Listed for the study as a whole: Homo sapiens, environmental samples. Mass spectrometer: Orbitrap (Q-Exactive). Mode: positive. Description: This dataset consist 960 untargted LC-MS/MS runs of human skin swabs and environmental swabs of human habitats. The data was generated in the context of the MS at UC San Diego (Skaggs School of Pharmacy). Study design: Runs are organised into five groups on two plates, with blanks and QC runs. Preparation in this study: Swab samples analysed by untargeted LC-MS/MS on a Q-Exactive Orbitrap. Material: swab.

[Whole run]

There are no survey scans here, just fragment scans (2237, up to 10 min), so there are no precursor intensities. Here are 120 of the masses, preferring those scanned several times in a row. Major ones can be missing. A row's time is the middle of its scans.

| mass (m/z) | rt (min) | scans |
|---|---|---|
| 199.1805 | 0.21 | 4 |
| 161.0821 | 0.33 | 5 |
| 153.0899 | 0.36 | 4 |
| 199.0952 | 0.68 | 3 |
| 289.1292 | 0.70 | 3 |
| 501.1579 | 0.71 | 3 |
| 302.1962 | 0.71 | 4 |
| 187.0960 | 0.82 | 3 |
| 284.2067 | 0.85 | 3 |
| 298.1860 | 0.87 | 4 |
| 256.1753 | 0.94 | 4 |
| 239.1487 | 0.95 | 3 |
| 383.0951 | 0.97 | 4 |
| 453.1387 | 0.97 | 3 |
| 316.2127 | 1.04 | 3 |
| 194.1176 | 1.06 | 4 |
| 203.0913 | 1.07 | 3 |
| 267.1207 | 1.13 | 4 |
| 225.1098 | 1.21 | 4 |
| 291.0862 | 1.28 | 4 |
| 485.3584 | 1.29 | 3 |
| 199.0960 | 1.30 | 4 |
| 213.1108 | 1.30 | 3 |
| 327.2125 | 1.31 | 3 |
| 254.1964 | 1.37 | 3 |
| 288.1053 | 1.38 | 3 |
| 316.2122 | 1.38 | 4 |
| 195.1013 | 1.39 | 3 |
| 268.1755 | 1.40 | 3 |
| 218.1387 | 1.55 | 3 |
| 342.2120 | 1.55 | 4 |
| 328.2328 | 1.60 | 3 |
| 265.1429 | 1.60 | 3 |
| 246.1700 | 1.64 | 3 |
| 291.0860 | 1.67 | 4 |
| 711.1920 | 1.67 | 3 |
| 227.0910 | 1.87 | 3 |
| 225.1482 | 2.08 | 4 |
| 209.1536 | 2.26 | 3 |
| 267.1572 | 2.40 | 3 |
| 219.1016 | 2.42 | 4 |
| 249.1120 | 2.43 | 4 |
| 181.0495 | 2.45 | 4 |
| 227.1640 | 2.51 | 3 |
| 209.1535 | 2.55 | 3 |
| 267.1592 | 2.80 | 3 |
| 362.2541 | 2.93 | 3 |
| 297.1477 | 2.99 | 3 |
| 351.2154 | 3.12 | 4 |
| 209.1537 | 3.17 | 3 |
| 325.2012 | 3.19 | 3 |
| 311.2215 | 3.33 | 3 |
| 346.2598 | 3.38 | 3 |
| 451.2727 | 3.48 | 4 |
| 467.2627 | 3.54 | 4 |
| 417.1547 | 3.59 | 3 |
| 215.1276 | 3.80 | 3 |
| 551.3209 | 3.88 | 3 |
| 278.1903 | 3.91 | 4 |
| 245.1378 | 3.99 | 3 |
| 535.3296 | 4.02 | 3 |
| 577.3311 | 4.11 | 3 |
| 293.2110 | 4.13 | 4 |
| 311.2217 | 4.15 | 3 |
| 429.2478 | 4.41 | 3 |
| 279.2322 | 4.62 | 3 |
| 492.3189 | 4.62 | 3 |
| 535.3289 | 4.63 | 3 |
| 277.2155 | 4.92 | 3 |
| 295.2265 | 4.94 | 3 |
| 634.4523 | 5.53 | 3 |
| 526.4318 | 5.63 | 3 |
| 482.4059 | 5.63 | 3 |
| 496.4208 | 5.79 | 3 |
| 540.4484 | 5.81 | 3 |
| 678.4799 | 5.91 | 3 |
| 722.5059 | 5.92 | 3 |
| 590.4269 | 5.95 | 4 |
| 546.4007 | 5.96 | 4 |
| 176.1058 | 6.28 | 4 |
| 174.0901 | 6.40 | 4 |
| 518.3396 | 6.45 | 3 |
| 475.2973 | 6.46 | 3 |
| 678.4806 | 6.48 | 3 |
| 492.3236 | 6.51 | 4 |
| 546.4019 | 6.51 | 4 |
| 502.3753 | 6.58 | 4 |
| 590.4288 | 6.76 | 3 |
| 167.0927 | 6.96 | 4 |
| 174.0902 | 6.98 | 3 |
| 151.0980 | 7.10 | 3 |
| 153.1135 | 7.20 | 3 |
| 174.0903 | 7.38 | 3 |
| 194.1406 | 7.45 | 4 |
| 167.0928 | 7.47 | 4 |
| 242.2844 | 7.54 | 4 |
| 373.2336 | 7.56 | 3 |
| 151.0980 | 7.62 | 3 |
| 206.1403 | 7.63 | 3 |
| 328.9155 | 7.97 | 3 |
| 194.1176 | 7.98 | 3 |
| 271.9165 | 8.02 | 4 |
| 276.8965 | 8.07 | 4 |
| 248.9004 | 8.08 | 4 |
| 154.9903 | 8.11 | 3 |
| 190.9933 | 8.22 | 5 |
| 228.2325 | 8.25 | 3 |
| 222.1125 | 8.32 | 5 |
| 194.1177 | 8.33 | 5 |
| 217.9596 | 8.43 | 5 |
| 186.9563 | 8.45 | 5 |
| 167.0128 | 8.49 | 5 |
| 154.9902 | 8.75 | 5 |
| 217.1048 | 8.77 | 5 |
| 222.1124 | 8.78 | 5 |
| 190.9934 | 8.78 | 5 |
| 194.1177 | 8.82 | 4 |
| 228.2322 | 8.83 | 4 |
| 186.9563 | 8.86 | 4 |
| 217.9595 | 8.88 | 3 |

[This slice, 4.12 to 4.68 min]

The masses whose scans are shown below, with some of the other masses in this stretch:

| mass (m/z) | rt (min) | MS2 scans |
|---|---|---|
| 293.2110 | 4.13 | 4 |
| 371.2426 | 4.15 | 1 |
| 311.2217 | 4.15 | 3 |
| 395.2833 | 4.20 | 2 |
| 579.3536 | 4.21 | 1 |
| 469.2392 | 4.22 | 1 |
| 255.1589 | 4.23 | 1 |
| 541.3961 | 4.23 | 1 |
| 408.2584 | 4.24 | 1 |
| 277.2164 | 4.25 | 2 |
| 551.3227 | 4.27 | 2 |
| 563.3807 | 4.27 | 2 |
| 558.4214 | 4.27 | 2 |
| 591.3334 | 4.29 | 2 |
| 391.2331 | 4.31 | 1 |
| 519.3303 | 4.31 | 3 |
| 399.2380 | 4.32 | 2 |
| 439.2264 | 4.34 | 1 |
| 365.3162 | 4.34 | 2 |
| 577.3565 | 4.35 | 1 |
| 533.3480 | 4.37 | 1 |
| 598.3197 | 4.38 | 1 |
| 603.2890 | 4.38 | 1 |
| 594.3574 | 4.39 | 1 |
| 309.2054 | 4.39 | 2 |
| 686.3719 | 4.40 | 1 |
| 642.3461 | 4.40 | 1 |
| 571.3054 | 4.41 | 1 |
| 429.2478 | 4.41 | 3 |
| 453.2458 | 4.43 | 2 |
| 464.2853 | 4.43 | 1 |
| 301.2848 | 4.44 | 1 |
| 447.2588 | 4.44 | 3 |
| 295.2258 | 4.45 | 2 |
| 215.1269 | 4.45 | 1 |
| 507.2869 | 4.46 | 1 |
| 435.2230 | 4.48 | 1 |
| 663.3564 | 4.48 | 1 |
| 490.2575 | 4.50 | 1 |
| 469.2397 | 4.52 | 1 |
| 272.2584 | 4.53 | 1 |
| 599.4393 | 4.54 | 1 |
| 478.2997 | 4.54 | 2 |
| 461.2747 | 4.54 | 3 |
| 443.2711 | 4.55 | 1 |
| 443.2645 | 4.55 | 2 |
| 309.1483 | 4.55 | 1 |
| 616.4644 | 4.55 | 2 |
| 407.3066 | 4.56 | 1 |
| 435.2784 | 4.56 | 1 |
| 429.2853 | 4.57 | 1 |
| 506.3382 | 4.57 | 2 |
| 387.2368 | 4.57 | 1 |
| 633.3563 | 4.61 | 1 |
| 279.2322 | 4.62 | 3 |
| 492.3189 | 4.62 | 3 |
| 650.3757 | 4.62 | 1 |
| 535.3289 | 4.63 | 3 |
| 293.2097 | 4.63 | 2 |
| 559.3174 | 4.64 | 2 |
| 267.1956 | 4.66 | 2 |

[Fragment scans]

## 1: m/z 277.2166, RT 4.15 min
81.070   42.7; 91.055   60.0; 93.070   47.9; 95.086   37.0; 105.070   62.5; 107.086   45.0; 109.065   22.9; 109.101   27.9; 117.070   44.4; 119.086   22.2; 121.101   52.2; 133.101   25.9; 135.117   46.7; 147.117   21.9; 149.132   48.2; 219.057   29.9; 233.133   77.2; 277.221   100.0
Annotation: By mass alone: 149.132 C11H17+, 147.117 C11H15+, 135.117 C10H15+, 121.101 C9H13+, 119.086 C9H11+, 117.070 C9H9+, 109.101 C8H13+, 109.065 C7H9O+, 107.086 C8H11+, 105.070 C8H9+, 95.086 C7H11+, 93.070 C7H9+, 91.055 C7H7+, 81.070 C6H9+. Often a marker: 91.055 (benzyl or tropylium); isomers are possible.

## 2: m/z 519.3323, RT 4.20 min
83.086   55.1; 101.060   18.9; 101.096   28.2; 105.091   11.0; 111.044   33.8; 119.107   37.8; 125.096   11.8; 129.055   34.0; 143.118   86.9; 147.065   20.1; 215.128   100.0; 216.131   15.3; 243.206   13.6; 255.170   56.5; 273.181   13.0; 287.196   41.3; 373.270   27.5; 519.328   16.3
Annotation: Tentative composition C30H47O7+. A better scan would help confirm this.
Peaks: 519.328: precursor | 215.128: C11H19O4+ | 147.065: C6H11O4+ | 129.055: C6H9O3+ | 119.107: C6H15O2+ | 111.044: C6H7O2+ | 105.091: C5H13O2+ | 101.096: C6H13O+ | 101.060: C5H9O2+ | 83.086: C6H11+

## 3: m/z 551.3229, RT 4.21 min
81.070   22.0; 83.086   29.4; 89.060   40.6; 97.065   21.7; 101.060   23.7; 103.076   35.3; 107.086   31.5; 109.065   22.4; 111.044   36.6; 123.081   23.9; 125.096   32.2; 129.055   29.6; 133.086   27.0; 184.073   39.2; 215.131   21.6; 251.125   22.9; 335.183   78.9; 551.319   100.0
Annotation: By mass alone: 129.055 C6H9O3+, 111.044 C6H7O2+, 109.065 C7H9O+, 107.086 C8H11+, 103.076 C5H11O2+, 101.060 C5H9O2+, 97.065 C6H9O+, 89.060 C4H9O2+, 83.086 C6H11+, 81.070 C6H9+. Often a marker: 89.060 (polyethylene glycol unit); isomers are possible.

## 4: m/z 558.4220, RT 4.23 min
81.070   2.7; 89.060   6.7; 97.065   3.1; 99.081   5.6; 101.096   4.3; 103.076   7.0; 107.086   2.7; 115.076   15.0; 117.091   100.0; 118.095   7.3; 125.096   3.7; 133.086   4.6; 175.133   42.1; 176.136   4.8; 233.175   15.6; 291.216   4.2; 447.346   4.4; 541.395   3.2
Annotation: [M+NH4]+ of C27H56O10; best candidate, uncertain: PPG (9), CC(O)COC(C)COC(C)COC(C)COC(C)COC(C)COC(C)COC(C)COC(C)CO.
Peaks: 291.216: C15H31O5+ | 233.175: C12H25O4+ | 175.133: C9H19O3+ | 117.091: C6H13O2+ | 115.076: C6H11O2+ | 103.076: C5H11O2+ | 101.096: C6H13O+ | 99.081: C6H11O+ | 89.060: C4H9O2+
Possible structures for C27H56O10 [M+NH4]+ (probability): 0.65 PPG (9), CC(O)COC(C)COC(C)COC(C)COC(C)COC(C)COC(C)COC(C)COC(C)CO | 0.35 none of these

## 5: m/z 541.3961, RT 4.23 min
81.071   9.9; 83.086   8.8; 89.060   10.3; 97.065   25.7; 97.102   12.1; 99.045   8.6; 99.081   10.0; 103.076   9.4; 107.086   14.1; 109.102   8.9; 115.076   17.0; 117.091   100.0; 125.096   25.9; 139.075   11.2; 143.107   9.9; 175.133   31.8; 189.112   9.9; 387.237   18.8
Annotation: Comes out with scan 4, and the two masses fit one molecule, C27H56O10, as [M+NH4]+ there and [M+H]+ here. Tentatively PPG (9), CC(O)COC(C)COC(C)COC(C)COC(C)COC(C)COC(C)COC(C)COC(C)CO or a related isomer (C27H56O10, [M+H]+). A better scan would help confirm this.
Peaks: 189.112: C9H17O4+ | 175.133: C9H19O3+ | 143.107: C8H15O2+ | 139.075: C8H11O2+ | 117.091: C6H13O2+ | 115.076: C6H11O2+ | 109.102: C8H13+ | 107.086: C8H11+ | 103.076: C5H11O2+ | 99.081: C6H11O+ | 99.045: C5H7O2+ | 97.102: C7H13+ | 97.065: C6H9O+ | 89.060: C4H9O2+ | 83.086: C6H11+ | 81.071: C6H9+
Possible structures for C27H56O10 [M+H]+ (probability): 0.49 PPG (9), CC(O)COC(C)COC(C)COC(C)COC(C)COC(C)COC(C)COC(C)COC(C)CO | 0.51 none of these

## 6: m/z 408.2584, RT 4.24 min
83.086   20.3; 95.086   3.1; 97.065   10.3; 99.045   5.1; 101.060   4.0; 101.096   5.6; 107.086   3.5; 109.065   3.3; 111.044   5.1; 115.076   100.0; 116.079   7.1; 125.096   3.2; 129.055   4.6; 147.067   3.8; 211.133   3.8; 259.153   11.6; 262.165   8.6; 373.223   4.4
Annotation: Candidate ion formulas, none certain: C19H38NO8+, score 0.80. If right, neutral C19H34O8, [M+NH4]+. If C19H38NO8+: fragments: 373.223 C19H33O7+, 262.165 C12H24NO5+, 259.153 C13H23O5+, 129.055 C6H9O3+, 115.076 C6H11O2+, 111.044 C6H7O2+, 101.096 C6H13O+, 101.060 C5H9O2+, 99.045 C5H7O2+, 97.065 C6H9O+, 83.086 C6H11+.

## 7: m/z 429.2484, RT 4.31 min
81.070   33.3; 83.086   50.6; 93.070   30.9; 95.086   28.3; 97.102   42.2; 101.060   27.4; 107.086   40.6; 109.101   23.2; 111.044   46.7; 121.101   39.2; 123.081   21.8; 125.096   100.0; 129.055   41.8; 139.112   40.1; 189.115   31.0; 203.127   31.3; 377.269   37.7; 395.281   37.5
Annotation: Tentative composition C22H37O8+.
Peaks: 203.127: C10H19O4+ | 139.112: C9H15O+ | 129.055: C6H9O3+ | 121.101: C9H13+ | 111.044: C6H7O2+ | 109.101: C8H13+ | 107.086: C8H11+ | 101.060: C5H9O2+ | 97.102: C7H13+ | 95.086: C7H11+ | 93.070: C7H9+ | 83.086: C6H11+ | 81.070: C6H9+

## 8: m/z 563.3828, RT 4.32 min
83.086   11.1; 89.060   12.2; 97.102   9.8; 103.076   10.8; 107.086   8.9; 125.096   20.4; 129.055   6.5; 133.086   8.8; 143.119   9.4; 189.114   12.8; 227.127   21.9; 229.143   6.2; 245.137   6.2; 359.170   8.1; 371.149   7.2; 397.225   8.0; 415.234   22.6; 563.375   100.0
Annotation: By mass alone: 129.055 C6H9O3+, 107.086 C8H11+, 103.076 C5H11O2+, 97.102 C7H13+, 89.060 C4H9O2+, 83.086 C6H11+. Often a marker: 89.060 (polyethylene glycol unit); isomers are possible.

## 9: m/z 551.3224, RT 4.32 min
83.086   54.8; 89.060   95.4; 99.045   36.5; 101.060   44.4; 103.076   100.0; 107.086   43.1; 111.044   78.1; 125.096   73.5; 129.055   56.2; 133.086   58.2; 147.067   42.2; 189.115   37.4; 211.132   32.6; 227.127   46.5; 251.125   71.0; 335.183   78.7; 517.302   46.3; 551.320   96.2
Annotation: By mass alone: 147.067 C7H7N4+, 129.055 C6H9O3+, 111.044 C6H7O2+, 107.086 C8H11+, 103.076 C5H11O2+, 101.060 C5H9O2+, 99.045 C5H7O2+, 89.060 C4H9O2+, 83.086 C6H11+. Often a marker: 89.060 (polyethylene glycol unit); isomers are possible.

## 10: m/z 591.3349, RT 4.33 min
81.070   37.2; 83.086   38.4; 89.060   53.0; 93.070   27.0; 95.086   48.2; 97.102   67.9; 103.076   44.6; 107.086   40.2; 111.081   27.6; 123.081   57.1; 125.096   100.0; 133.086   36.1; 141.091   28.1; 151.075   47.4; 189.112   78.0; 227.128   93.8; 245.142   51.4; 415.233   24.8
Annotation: By mass alone: 141.091 C8H13O2+, 111.081 C7H11O+, 107.086 C8H11+, 103.076 C5H11O2+, 97.102 C7H13+, 95.086 C7H11+, 93.070 C7H9+, 89.060 C4H9O2+, 83.086 C6H11+, 81.070 C6H9+. Often a marker: 89.060 (polyethylene glycol unit); isomers are possible.

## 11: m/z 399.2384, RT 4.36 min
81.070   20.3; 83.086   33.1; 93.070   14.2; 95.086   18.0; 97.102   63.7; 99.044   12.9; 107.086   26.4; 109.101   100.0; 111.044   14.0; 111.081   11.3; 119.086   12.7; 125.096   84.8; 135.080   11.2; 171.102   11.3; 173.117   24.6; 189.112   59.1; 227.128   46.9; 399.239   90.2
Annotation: Likely formula C21H34O7 ([M+H]+, ion C21H35O7+).
Peaks: 399.239: precursor | 227.128: C12H19O4+ | 189.112: C9H17O4+ | 173.117: C9H17O3+ | 171.102: C9H15O3+ | 119.086: C9H11+ | 111.081: C7H11O+ | 111.044: C6H7O2+ | 109.101: C8H13+ | 107.086: C8H11+ | 99.044: C5H7O2+ | 97.102: C7H13+ | 95.086: C7H11+ | 93.070: C7H9+ | 83.086: C6H11+ | 81.070: C6H9+

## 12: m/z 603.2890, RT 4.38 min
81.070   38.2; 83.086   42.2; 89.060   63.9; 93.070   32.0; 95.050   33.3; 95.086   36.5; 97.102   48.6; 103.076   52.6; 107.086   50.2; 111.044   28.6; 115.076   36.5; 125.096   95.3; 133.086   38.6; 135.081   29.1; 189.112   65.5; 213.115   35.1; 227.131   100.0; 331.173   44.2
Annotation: Tentative composition C30H52BrO7+.
Peaks: 189.112: C9H17O4+ | 115.076: C6H11O2+ | 111.044: C6H7O2+ | 107.086: C8H11+ | 103.076: C5H11O2+ | 97.102: C7H13+ | 95.086: C7H11+ | 95.050: C6H7O+ | 93.070: C7H9+ | 83.086: C6H11+ | 81.070: C6H9+

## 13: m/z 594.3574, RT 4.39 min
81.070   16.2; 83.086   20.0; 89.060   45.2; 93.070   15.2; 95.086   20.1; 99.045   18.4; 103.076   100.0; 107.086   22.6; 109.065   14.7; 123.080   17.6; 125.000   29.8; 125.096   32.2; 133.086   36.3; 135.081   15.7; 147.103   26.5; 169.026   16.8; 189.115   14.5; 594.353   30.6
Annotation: By mass alone: 109.065 C7H9O+, 107.086 C8H11+, 103.076 C5H11O2+, 99.045 C5H7O2+, 95.086 C7H11+, 93.070 C7H9+, 89.060 C4H9O2+, 83.086 C6H11+, 81.070 C6H9+. Often a marker: 89.060 (polyethylene glycol unit); isomers are possible.

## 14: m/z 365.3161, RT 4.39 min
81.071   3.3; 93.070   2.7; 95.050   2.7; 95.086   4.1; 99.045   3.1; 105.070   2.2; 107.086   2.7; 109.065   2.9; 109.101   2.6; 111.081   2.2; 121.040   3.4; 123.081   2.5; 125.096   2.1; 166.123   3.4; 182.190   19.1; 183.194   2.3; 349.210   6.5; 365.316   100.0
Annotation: Likely formula C22H40N2O2 ([M+H]+, ion C22H41N2O2+). A better scan would help confirm this.
Peaks: 365.316: precursor | 182.190: C12H24N+ | 166.123: C10H16NO+ | 121.040: C6H5N2O+ | 111.081: C7H11O+ | 109.101: C8H13+ | 109.065: C7H9O+ | 107.086: C8H11+ | 105.070: C8H9+ | 99.045: C5H7O2+ | 95.086: C7H11+ | 95.050: C6H7O+ | 93.070: C7H9+ | 81.071: C6H9+
Possible structures for C22H40N2O2 [M+H]+ (probability): 0.14 CC1(C)CC2(CC(C)(C)N1)OC1(CCCCCCCCCCC1)NC2=O | 0.09 CCCCCCN1C(=O)C2(CC(C)(C)NC(C)(C)C2)OC12CCCCC2 | 0.05 CC1(C)CC2(CC(C)(C)N1)OC(C1CCCCCCCCCC1)NC2=O | 0.04 CCCCCCCCC1CC2(C1)NC(=O)C1(CC(C)(C)NC(C)(C)C1)O2 | 0.03 CC1(C)NCCC2(OC3(CCCCCCCCCCC3)NC2=O)C1(C)C | 0.65 none of these

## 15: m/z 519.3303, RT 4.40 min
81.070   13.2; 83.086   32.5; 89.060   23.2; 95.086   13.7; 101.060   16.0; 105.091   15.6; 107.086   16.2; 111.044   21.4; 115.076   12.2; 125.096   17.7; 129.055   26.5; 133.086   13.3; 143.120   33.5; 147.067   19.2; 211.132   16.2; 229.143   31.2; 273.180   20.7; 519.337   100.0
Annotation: By mass alone: 147.067 C7H7N4+, 129.055 C6H9O3+, 115.076 C6H11O2+, 111.044 C6H7O2+, 107.086 C8H11+, 105.091 C5H13O2+, 101.060 C5H9O2+, 95.086 C7H11+, 89.060 C4H9O2+, 83.086 C6H11+, 81.070 C6H9+. Often a marker: 89.060 (polyethylene glycol unit); isomers are possible.

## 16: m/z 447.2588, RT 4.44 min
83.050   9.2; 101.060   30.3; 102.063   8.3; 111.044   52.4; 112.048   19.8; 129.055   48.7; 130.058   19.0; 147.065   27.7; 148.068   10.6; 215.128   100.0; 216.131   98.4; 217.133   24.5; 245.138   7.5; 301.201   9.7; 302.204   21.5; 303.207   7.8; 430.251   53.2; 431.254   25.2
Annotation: Ion formula C22H39O9+; adduct and structure open. A better scan would help confirm this. Much of the strong signal is not assigned to this ion.

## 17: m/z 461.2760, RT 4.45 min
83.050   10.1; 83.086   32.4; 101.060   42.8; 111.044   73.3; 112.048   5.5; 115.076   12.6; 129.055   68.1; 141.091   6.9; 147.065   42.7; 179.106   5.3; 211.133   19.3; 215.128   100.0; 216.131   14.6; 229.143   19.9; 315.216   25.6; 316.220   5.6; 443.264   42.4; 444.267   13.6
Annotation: Likely formula C23H40O9 ([M+H]+, ion C23H41O9+).
Peaks: 443.264: C23H39O8+ | 315.216: C17H31O5+ | 229.143: C12H21O4+ | 215.128: C11H19O4+ | 211.133: C12H19O3+ | 179.106: C11H15O2+ | 147.065: C6H11O4+ | 141.091: C8H13O2+ | 129.055: C6H9O3+ | 115.076: C6H11O2+ | 111.044: C6H7O2+ | 101.060: C5H9O2+ | 83.086: C6H11+ | 83.050: C5H7O+

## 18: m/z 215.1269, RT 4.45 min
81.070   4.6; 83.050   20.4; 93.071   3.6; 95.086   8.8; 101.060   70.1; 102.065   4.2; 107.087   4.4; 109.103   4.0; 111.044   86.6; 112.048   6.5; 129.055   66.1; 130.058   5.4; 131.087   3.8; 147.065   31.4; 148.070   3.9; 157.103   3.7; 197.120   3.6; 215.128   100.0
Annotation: Likely formula C11H18O4 ([M+H]+, ion C11H19O4+).
Peaks: 215.128: precursor | 147.065: C6H11O4+ | 129.055: C6H9O3+ | 111.044: C6H7O2+ | 101.060: C5H9O2+ | 95.086: C7H11+ | 83.050: C5H7O+ | 81.070: C6H9+

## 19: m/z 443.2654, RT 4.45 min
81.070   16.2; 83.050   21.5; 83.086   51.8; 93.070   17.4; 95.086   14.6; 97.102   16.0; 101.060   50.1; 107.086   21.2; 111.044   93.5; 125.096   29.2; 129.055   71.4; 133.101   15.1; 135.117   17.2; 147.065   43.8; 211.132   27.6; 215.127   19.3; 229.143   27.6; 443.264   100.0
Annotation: Appears at about the same time as scan 17, and the two masses fit one molecule, C23H40O9, as [M+H]+ there and [M+H-H2O]+ here. That would make the ion C23H39O8+.
Peaks: 443.264: precursor | 229.143: C12H21O4+ | 215.127: C11H19O4+ | 211.132: C12H19O3+ | 147.065: C6H11O4+ | 135.117: C10H15+ | 129.055: C6H9O3+ | 111.044: C6H7O2+ | 107.086: C8H11+ | 101.060: C5H9O2+ | 97.102: C7H13+ | 95.086: C7H11+ | 93.070: C7H9+ | 83.086: C6H11+ | 83.050: C5H7O+ | 81.070: C6H9+

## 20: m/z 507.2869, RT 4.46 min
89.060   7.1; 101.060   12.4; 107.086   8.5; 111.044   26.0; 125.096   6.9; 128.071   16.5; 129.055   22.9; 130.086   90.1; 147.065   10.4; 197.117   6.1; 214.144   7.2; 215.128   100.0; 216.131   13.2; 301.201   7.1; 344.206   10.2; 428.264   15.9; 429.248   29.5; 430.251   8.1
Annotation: By mass alone: 130.086 C6H12NO2+, 129.055 C6H9O3+, 128.071 C6H10NO2+, 111.044 C6H7O2+, 107.086 C8H11+, 101.060 C5H9O2+, 89.060 C4H9O2+.

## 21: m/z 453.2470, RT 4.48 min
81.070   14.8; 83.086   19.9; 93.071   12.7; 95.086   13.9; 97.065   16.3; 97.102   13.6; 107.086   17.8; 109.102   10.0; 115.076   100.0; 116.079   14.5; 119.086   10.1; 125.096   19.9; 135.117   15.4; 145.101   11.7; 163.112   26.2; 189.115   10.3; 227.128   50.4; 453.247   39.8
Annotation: Possibly a dimer of the ion at 227.128. By mass alone: 163.112 C11H15O+, 145.101 C11H13+, 135.117 C10H15+, 119.086 C9H11+, 115.076 C6H11O2+, 109.102 C8H13+, 107.086 C8H11+, 97.102 C7H13+, 97.065 C6H9O+, 95.086 C7H11+, 93.071 C7H9+, 83.086 C6H11+, 81.070 C6H9+. Candidate ion formulas, none certain: C24H37O8+, score 0.44.

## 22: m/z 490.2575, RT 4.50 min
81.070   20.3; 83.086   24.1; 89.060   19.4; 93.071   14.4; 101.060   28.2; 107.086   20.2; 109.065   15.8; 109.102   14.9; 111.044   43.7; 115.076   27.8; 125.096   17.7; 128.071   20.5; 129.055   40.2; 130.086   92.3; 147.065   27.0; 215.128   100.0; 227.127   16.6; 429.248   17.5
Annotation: By mass alone: 130.086 C6H12NO2+, 129.055 C6H9O3+, 128.071 C6H10NO2+, 115.076 C6H11O2+, 111.044 C6H7O2+, 109.102 C8H13+, 109.065 C7H9O+, 107.086 C8H11+, 101.060 C5H9O2+, 93.071 C7H9+, 89.060 C4H9O2+, 83.086 C6H11+, 81.070 C6H9+. Often a marker: 89.060 (polyethylene glycol unit); isomers are possible. Candidate ion formulas, none certain: C22H40N3O7S+, score 0.32.

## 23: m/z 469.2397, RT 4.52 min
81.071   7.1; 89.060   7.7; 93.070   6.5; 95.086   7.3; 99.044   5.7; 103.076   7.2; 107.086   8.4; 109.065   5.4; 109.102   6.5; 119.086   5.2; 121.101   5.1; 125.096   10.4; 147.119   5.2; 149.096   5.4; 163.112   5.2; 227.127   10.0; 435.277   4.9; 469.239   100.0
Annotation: Likely formula C22H38O9 ([M+Na]+, ion C22H38NaO9+). A better scan would help confirm this.
Peaks: 469.239: precursor | 227.127: C12H19O4+ | 163.112: C11H15O+ | 149.096: C10H13O+ | 121.101: C9H13+ | 119.086: C9H11+ | 109.102: C8H13+ | 109.065: C7H9O+ | 107.086: C8H11+ | 103.076: C5H11O2+ | 99.044: C5H7O2+ | 95.086: C7H11+ | 93.070: C7H9+ | 89.060: C4H9O2+ | 81.071: C6H9+

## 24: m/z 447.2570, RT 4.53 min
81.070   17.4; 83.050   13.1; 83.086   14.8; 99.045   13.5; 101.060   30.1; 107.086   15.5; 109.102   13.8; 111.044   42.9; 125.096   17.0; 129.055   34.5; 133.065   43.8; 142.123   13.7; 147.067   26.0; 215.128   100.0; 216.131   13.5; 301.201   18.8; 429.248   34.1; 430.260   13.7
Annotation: Appears at about the same time as scan 23, and the two masses fit one molecule, C22H38O9, as [M+Na]+ there and [M+H]+ here. The ion is then C22H39O9+.
Peaks: 429.248: C22H37O8+ | 301.201: C16H29O5+ | 215.128: C11H19O4+ | 133.065: C9H9O+ | 129.055: C6H9O3+ | 111.044: C6H7O2+ | 109.102: C8H13+ | 107.086: C8H11+ | 101.060: C5H9O2+ | 99.045: C5H7O2+ | 83.086: C6H11+ | 83.050: C5H7O+ | 81.070: C6H9+
Possible structures for C22H38O9 [M+H]+ (probability): 0.14 CC(C)(COCC(C)(C)COC(=O)CCCCC(=O)O)COC(=O)CCCCC(=O)O (in silico) | 0.05 CC(C)(CCOC(=O)CCCCC(=O)O)OCCC(C)(C)OC(=O)CCCCC(=O)O | 0.81 none of these

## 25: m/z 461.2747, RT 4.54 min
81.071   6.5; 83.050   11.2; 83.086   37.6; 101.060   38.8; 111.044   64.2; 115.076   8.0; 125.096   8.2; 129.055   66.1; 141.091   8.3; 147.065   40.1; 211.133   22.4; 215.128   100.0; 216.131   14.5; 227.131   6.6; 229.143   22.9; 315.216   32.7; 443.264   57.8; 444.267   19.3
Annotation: Likely formula C23H40O9 ([M+H]+, ion C23H41O9+).
Peaks: 443.264: C23H39O8+ | 315.216: C17H31O5+ | 229.143: C12H21O4+ | 215.128: C11H19O4+ | 211.133: C12H19O3+ | 147.065: C6H11O4+ | 141.091: C8H13O2+ | 129.055: C6H9O3+ | 115.076: C6H11O2+ | 111.044: C6H7O2+ | 101.060: C5H9O2+ | 83.086: C6H11+ | 83.050: C5H7O+ | 81.071: C6H9+

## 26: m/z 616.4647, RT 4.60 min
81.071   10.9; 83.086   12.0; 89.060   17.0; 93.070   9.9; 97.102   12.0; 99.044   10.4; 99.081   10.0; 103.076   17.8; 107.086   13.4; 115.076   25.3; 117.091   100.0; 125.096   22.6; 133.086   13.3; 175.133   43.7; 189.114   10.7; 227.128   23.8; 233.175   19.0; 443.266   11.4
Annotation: [M+NH4]+ of C30H62O11; probably PPG (10), CC(O)COC(C)COC(C)COC(C)COC(C)COC(C)COC(C)COC(C)COC(C)COC(C)CO or a near isomer. A better scan would help confirm this.
Peaks: 233.175: C12H25O4+ | 227.128: C12H19O4+ | 189.114: C12H15NO+• | 175.133: C9H19O3+ | 117.091: C6H13O2+ | 115.076: C6H11O2+ | 107.086: C8H11+ | 103.076: C5H11O2+ | 99.081: C6H11O+ | 99.044: C5H7O2+ | 97.102: C7H13+ | 93.070: C7H9+ | 89.060: C4H9O2+ | 83.086: C6H11+ | 81.071: C6H9+
Possible structures for C30H62O11 [M+NH4]+ (probability): 0.38 PPG (10), CC(O)COC(C)COC(C)COC(C)COC(C)COC(C)COC(C)COC(C)COC(C)COC(C)CO | 0.04 CC(O)COC(C)COC(C)COC(C)COC(C)COCC(C)OCC(C)OCC(C)OCC(C)OCC(C)O | 0.58 none of these

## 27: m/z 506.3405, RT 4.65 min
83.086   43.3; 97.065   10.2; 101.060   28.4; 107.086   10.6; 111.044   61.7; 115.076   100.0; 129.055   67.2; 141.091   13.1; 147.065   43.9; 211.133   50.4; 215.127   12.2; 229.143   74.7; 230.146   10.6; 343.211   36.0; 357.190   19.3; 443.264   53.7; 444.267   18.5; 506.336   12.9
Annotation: By mass alone: 141.091 C8H13O2+, 129.055 C6H9O3+, 115.076 C6H11O2+, 111.044 C6H7O2+, 107.086 C8H11+, 101.060 C5H9O2+, 97.065 C6H9O+, 83.086 C6H11+.

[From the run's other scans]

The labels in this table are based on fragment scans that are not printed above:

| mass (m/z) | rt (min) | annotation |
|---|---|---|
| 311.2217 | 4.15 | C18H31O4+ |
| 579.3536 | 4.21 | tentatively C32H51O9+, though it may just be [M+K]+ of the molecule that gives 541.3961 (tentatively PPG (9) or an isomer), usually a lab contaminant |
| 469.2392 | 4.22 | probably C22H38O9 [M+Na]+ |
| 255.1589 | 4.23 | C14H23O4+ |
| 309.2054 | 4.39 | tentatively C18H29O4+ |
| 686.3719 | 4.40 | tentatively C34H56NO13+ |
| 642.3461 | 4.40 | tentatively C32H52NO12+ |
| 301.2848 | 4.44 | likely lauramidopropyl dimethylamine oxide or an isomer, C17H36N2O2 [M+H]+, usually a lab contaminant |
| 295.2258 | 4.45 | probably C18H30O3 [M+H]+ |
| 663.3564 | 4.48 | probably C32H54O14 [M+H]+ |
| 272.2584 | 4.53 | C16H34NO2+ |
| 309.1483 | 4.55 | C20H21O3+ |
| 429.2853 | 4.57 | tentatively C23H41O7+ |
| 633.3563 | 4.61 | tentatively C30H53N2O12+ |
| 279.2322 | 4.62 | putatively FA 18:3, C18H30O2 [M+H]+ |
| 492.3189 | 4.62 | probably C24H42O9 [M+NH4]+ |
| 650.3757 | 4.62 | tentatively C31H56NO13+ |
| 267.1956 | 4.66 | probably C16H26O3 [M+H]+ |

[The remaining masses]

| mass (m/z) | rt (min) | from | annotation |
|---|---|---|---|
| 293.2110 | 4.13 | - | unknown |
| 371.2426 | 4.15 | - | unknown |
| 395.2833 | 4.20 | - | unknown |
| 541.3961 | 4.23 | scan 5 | tentatively PPG (9) or an isomer, C27H56O10 [M+H]+, usually a lab contaminant |
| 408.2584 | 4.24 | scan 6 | unknown |
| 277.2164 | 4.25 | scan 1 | unknown |
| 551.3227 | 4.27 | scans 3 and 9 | unknown |
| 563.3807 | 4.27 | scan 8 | unknown |
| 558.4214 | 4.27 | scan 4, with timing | probably [M+NH4]+ of the molecule that gives 541.3961 (tentatively PPG (9) or an isomer), usually a lab contaminant |
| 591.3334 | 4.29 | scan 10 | unknown |
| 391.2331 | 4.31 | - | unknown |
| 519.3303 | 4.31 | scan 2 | tentatively C30H47O7+ |
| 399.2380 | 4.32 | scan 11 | probably C21H34O7 [M+H]+ |
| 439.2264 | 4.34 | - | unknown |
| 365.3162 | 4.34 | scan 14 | probably C22H40N2O2 [M+H]+ |
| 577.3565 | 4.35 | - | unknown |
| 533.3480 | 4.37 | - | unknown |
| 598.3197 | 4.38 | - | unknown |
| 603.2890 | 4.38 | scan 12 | tentatively C30H52BrO7+ |
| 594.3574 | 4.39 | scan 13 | unknown |
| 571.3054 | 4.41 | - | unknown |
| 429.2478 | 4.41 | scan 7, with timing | probably [2M+H]+ of the molecule that gives 215.1269 (C11H18O4) |
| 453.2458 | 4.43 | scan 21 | unknown |
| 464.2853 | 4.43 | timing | probably [M+NH4]+ of the molecule that gives 447.2588 (C22H38O9) |
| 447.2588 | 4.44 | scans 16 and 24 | probably C22H38O9 [M+H]+ |
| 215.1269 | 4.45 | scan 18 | probably C11H18O4 [M+H]+ |
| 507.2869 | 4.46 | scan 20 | unknown |
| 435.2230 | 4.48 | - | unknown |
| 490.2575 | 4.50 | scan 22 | unknown |
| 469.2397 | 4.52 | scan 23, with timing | probably [M+Na]+ of the molecule that gives 447.2588 (C22H38O9) |
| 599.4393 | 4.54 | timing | probably [M+H]+ of the molecule that gives 616.4644 (likely PPG (10) or an isomer), usually a lab contaminant |
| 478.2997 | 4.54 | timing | probably [M+NH4]+ of the molecule that gives 461.2747 (C23H40O9) |
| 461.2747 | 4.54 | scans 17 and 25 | probably C23H40O9 [M+H]+ |
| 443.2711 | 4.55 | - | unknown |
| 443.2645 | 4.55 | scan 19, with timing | probably [M+H-H2O]+ of the molecule that gives 461.2747 (C23H40O9) |
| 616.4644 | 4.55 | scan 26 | likely PPG (10) or an isomer, C30H62O11 [M+NH4]+, usually a lab contaminant |
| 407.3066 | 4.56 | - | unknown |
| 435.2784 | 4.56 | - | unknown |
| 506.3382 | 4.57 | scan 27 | unknown |
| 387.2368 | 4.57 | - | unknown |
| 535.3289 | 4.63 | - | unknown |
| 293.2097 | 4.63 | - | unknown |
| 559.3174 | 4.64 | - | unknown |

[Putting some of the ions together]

- At 4.23 min, 2 masses probably come from one molecule, tentatively PPG (9) or an isomer (C27H56O10), usually a lab contaminant: 541.3961 [M+H]+ and 558.4214 [M+NH4]+.
- At 4.44 min, 3 masses probably come from one molecule, C22H38O9: 447.2588 [M+H]+, 469.2397 [M+Na]+ and 464.2853 [M+NH4]+.
- At 4.45 min, 2 masses probably come from one molecule, C11H18O4: 215.1269 [M+H]+ and 429.2478 [2M+H]+.
- At 4.54 min, 3 masses probably come from one molecule, C23H40O9: 461.2747 [M+H]+, 478.2997 [M+NH4]+ and 443.2645 [M+H-H2O]+.
- At 4.55 min, 2 masses probably come from one molecule, likely PPG (10) or an isomer (C30H62O11), usually a lab contaminant: 616.4644 [M+NH4]+ and 599.4393 [M+H]+.